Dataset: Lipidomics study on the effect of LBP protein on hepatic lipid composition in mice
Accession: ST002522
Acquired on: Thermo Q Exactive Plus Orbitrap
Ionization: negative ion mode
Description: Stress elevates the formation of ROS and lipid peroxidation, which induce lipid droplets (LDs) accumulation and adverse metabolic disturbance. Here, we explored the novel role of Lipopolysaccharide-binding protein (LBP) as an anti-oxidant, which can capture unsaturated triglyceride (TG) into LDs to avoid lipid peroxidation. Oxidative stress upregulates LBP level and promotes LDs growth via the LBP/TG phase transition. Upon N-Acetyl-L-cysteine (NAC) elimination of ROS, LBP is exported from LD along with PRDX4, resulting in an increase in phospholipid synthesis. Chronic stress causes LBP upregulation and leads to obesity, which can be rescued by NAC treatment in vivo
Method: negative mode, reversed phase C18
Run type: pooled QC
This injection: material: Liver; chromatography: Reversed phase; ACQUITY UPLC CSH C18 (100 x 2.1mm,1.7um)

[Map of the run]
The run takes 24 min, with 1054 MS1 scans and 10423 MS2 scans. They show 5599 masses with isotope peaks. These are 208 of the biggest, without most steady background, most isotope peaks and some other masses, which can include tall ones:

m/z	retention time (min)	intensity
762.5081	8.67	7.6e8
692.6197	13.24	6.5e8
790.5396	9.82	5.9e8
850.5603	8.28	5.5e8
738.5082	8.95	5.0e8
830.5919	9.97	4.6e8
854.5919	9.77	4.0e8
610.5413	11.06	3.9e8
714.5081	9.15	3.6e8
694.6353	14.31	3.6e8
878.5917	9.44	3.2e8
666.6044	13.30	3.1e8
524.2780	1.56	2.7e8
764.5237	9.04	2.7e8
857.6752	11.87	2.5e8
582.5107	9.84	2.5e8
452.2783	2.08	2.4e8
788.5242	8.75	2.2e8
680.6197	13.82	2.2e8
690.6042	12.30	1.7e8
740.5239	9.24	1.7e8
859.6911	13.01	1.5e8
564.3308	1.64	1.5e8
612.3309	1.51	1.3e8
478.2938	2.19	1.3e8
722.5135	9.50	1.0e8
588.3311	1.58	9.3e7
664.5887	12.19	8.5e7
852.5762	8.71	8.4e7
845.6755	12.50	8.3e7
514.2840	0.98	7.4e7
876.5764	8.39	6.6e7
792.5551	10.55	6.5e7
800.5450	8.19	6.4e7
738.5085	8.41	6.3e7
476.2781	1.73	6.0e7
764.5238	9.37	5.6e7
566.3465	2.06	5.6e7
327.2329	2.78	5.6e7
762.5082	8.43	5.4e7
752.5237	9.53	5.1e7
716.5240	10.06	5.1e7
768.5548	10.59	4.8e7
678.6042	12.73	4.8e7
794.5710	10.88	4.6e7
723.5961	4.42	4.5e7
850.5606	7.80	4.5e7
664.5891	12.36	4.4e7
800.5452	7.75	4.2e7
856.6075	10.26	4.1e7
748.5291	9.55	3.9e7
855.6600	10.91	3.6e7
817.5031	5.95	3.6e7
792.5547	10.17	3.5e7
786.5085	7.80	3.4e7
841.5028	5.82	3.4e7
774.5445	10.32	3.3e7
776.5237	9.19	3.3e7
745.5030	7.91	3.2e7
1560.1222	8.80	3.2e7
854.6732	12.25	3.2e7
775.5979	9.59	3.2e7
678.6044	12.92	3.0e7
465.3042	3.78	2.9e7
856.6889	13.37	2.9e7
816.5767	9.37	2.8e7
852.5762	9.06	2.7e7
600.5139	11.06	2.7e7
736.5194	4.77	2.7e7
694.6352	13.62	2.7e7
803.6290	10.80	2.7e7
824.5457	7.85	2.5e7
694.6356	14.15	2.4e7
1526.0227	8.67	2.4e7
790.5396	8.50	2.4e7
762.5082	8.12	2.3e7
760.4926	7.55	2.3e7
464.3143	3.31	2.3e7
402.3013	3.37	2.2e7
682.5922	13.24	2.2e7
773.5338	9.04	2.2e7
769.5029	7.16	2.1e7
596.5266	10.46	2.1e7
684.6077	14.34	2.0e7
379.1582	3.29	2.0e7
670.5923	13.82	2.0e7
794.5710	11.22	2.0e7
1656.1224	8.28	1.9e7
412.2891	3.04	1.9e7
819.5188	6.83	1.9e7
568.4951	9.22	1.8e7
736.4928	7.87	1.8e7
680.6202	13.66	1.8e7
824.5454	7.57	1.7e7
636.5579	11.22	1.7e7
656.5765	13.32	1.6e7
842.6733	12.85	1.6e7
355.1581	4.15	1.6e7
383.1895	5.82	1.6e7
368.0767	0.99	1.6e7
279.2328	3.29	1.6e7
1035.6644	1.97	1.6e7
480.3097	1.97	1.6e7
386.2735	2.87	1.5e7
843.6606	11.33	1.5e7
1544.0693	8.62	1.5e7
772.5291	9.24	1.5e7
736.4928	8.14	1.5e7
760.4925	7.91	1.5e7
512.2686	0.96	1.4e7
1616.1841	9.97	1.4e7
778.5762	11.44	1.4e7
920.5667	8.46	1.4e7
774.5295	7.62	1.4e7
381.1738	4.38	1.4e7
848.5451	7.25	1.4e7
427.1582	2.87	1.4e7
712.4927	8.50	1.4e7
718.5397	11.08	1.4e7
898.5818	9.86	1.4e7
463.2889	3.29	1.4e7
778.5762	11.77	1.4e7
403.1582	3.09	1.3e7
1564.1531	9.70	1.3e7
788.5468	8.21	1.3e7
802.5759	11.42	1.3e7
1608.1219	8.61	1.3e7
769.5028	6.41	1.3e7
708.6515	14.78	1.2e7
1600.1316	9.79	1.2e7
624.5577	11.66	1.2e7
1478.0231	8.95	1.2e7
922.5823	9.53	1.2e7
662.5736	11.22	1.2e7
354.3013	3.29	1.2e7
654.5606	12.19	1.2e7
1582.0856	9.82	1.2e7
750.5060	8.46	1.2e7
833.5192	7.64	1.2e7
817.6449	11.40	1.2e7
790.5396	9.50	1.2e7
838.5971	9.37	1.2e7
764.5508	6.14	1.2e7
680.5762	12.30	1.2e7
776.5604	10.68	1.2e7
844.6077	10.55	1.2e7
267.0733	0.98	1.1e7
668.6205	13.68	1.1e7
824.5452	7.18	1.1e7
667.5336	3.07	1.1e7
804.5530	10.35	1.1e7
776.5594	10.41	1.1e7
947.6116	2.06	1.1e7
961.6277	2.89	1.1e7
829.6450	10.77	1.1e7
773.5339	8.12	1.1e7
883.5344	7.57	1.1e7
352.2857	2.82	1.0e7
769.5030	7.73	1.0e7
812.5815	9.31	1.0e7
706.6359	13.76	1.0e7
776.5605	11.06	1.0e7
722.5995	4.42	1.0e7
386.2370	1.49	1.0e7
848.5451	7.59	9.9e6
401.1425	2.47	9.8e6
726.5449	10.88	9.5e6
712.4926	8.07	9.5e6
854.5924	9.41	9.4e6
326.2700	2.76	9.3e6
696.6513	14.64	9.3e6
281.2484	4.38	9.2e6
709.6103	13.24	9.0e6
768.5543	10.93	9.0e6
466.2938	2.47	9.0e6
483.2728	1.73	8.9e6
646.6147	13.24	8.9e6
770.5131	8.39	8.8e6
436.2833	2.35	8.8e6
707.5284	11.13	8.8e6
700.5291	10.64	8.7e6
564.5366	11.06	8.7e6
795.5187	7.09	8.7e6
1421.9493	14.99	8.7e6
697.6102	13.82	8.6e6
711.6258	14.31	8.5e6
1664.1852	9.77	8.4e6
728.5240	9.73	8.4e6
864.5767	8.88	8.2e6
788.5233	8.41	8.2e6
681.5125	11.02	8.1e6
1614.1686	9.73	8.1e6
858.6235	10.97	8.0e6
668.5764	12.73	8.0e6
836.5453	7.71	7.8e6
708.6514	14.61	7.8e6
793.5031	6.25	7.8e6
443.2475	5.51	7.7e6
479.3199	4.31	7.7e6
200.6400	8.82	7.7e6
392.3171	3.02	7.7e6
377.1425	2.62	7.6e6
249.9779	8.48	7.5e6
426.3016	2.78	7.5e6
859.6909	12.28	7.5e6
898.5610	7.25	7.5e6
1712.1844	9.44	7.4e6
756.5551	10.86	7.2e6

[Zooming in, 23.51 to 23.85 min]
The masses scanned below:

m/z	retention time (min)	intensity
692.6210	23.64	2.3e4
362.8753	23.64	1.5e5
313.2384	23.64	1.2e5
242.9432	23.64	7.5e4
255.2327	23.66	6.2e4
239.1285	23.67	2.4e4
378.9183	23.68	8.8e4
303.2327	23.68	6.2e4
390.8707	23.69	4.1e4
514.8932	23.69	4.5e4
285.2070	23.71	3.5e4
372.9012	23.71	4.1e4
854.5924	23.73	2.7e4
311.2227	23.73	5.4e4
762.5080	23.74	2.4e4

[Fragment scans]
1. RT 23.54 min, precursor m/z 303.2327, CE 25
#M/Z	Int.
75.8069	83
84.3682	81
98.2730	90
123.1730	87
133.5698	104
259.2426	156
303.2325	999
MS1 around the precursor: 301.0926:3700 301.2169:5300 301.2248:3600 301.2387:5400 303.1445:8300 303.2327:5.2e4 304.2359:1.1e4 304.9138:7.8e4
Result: Mass differences fit CO2 to 259.2426. Ion formula C20H31O2-; adduct and structure open. This scan alone may not settle the call.

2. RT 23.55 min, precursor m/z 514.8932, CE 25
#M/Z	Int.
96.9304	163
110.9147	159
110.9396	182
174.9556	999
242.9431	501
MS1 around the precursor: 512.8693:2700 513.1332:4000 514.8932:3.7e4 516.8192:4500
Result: Likely inorganic or metal-containing ion.

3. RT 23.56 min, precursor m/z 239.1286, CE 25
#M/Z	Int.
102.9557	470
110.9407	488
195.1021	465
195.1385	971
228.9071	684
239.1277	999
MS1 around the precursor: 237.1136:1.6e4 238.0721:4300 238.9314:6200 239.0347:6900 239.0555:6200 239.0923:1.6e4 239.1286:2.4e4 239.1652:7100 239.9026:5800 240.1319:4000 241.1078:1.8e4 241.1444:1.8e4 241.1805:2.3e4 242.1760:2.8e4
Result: Mass differences fit CO2 to 195.1385. Tentative composition C13H19O4-. This ion alone may not settle the call. The spectrum may be mixed.

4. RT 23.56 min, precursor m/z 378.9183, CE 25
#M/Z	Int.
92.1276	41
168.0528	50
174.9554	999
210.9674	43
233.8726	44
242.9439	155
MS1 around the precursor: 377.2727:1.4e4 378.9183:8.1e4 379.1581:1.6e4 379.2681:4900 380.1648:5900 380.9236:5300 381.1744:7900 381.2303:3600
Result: Likely inorganic or metal-containing ion.

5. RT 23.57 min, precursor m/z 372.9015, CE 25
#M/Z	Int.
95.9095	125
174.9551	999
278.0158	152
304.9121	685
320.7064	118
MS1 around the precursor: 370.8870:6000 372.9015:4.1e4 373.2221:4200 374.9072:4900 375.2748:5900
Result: Likely inorganic or metal-containing ion.

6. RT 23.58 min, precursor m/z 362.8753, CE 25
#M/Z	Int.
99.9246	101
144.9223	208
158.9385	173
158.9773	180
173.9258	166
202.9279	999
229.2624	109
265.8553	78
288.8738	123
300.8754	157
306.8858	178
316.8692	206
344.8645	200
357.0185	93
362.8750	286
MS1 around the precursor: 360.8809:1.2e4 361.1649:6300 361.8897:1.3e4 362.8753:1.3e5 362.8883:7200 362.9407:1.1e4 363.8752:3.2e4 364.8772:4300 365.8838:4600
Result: Likely inorganic or metal-containing ion.

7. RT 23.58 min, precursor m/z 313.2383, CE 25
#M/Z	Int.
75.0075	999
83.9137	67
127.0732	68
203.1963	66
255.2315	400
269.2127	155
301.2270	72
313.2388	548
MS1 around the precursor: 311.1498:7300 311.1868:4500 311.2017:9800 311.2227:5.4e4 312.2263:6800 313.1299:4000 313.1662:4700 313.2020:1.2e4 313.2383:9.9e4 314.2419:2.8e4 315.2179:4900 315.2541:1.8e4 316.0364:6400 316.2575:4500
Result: Tentative composition C18H33O4-. This scan alone may not settle the call.

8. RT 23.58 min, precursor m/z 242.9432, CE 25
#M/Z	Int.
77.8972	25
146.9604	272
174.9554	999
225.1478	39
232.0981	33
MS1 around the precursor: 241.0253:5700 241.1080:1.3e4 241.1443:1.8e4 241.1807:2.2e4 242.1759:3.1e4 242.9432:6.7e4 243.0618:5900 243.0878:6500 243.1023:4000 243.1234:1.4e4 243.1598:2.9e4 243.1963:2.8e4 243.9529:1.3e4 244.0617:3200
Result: Likely inorganic or metal-containing ion. This scan alone may not settle the call. The spectrum may be mixed.

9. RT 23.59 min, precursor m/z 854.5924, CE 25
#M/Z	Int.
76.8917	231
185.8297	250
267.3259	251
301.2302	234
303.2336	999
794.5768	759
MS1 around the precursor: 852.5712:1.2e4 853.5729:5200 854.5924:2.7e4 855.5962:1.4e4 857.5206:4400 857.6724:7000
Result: Lipid PC 38:4 (C46H84NO8P, [M+HCOO]-); chains and positions are not fixed.

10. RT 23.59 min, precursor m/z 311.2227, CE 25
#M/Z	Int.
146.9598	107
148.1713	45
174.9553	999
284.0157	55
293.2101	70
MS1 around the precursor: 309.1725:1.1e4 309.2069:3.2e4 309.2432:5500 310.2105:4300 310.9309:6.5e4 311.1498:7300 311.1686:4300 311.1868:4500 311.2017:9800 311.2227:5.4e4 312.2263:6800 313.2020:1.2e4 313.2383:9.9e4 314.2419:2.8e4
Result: Tentative composition C18H31O4-. This spectrum alone may not be enough to confirm it. Some main peaks are unassigned, so the spectrum may be mixed. The spectrum may be mixed.

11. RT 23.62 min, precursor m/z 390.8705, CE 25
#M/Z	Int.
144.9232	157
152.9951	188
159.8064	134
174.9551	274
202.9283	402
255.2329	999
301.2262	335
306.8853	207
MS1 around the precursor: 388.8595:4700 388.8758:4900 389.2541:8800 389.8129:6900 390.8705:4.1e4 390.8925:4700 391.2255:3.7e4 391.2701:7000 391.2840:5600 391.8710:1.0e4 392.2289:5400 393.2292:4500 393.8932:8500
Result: Likely inorganic or metal-containing ion. The spectrum may be mixed.

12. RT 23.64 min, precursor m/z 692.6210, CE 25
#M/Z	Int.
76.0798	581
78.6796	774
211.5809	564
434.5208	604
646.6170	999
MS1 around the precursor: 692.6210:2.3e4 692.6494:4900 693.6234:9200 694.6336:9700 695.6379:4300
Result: Tentative composition C43H82NO5-. Some main peaks are unassigned, so the spectrum may be mixed.

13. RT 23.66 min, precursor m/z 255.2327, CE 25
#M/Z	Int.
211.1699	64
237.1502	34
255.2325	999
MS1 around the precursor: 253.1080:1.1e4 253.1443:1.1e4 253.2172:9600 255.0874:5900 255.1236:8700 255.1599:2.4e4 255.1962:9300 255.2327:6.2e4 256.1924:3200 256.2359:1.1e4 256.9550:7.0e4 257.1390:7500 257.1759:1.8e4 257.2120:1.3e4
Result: Likely inorganic or metal-containing ion. This scan alone may not settle the call.

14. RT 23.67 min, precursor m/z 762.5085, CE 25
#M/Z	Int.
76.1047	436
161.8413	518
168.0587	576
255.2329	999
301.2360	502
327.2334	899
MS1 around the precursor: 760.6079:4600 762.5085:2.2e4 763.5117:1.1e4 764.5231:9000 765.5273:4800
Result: Assigned product ions: 327.2334 C22H31O2-, 255.2329 C16H31O2-. Probably PE 38:6, C43H74NO8P, as [M-H]-.

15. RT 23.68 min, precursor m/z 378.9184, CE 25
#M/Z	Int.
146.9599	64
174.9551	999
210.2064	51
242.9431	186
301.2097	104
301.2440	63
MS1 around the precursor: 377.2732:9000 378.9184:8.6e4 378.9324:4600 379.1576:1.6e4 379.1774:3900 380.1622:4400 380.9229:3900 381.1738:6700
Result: Likely inorganic or metal-containing ion.

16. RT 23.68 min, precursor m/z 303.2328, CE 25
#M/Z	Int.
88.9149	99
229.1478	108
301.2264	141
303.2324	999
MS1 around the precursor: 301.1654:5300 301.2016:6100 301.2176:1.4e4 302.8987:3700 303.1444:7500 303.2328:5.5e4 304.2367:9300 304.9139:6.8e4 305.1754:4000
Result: Ion formula C20H31O2-; adduct and structure open. Possibly formed in the source.

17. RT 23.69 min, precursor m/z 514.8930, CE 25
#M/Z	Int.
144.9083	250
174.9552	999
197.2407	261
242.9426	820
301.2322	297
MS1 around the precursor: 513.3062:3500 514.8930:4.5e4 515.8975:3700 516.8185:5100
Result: Likely inorganic or metal-containing ion.

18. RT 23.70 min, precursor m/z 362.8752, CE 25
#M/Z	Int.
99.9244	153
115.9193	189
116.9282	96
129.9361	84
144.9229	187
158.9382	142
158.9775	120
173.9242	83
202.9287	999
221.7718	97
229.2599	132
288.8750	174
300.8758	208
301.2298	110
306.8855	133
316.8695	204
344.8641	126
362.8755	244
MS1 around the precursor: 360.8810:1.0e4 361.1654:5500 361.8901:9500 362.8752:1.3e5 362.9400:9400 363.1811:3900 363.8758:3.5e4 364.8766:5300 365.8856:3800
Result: Likely inorganic or metal-containing ion.

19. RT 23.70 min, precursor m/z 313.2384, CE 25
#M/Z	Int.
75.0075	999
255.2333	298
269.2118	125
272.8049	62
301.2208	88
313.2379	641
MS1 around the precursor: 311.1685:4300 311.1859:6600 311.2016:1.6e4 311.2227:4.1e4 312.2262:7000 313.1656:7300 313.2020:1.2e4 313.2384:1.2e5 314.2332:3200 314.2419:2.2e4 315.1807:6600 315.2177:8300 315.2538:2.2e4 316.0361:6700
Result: Ion C18H33O4-, likely [M-H]- of C18H34O4; structure open.

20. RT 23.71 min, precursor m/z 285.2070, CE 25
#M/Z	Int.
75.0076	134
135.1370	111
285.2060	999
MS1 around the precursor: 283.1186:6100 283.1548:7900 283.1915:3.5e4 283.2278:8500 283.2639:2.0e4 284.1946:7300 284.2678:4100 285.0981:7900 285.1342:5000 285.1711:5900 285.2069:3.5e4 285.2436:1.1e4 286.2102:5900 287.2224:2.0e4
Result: Tentative composition C16H29O4-. This scan alone may not settle the call.

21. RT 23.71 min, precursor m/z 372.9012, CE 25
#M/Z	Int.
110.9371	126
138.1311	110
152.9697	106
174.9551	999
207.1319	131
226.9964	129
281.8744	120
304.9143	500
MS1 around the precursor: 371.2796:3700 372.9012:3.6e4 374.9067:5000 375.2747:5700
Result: Likely inorganic or metal-containing ion. This scan alone may not settle the call.

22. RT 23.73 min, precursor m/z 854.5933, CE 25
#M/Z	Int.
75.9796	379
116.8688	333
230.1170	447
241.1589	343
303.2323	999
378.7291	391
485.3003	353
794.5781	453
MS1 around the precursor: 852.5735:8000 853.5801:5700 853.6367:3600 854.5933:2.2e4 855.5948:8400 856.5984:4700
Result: Fragments: 303.2323 C20H31O2-, 230.1170 C7H21NO5P-. Tentative composition C47H85NO10P-.

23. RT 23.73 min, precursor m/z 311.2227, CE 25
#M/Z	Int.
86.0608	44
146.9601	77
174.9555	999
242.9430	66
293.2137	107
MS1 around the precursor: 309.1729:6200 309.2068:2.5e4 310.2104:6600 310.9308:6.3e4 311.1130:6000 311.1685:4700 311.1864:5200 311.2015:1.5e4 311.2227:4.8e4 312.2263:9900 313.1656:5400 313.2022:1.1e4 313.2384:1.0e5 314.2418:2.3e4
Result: Tentative composition C18H31O4-. This spectrum alone may not be enough to confirm it. Some main peaks are unassigned, so the spectrum may be mixed. The spectrum may be mixed.

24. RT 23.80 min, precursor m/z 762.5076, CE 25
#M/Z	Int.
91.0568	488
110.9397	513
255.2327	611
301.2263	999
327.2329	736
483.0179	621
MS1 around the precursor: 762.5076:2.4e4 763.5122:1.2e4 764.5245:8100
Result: Assigned product ions: 327.2329 C22H31O2-, 255.2327 C16H31O2-. Tentatively the lipid PE 38:6 (C43H74NO8P, [M-H]-).

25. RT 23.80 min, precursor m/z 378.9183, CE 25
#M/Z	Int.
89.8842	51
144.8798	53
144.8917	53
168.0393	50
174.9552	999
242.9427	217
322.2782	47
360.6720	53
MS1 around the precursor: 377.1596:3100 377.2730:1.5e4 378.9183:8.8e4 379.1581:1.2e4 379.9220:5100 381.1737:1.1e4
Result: Likely inorganic or metal-containing ion. This scan alone may not settle the call.

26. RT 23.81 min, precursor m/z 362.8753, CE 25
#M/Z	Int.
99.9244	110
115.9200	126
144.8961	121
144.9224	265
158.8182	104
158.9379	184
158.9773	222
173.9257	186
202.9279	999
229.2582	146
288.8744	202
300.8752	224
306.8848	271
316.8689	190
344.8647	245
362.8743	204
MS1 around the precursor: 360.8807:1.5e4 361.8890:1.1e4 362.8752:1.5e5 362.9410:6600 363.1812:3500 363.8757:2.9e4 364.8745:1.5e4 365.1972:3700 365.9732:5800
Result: Likely inorganic or metal-containing ion.

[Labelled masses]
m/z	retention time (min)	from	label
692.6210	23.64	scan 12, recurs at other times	tentatively C43H82NO5- (the spectrum may be mixed) (perhaps background, or a peak's tail)
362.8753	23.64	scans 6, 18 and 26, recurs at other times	probably an inorganic or metal-containing ion (perhaps background, or a peak's tail)
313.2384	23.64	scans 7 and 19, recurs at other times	probably C18H34O4 [M-H]- (perhaps background, or a peak's tail)
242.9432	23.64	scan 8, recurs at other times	probably an inorganic or metal-containing ion (perhaps background, or a peak's tail)
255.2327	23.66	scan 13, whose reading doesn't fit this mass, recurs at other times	not assigned (perhaps background, or a peak's tail)
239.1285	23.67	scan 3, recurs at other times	tentatively C13H19O4- (the spectrum may be mixed) (perhaps background, or a peak's tail)
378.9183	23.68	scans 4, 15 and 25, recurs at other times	probably an inorganic or metal-containing ion (perhaps background, or a peak's tail)
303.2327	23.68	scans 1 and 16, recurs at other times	probably C20H31O2- (perhaps background, or a peak's tail)
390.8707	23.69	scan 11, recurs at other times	probably an inorganic or metal-containing ion (perhaps background, or a peak's tail)
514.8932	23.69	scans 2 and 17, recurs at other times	probably an inorganic or metal-containing ion (perhaps background, or a peak's tail)
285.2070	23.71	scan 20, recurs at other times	tentatively C16H29O4- (perhaps background, or a peak's tail)
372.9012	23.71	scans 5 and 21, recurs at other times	probably an inorganic or metal-containing ion (perhaps background, or a peak's tail)
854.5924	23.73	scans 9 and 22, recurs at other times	likely PC 38:4, C46H84NO8P [M+HCOO]- (perhaps background, or a peak's tail)
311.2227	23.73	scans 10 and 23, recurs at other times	tentatively C18H31O4- (the spectrum may be mixed) (perhaps background, or a peak's tail)
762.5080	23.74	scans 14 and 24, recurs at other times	likely PE 38:6, C43H74NO8P [M-H]- (perhaps background, or a peak's tail)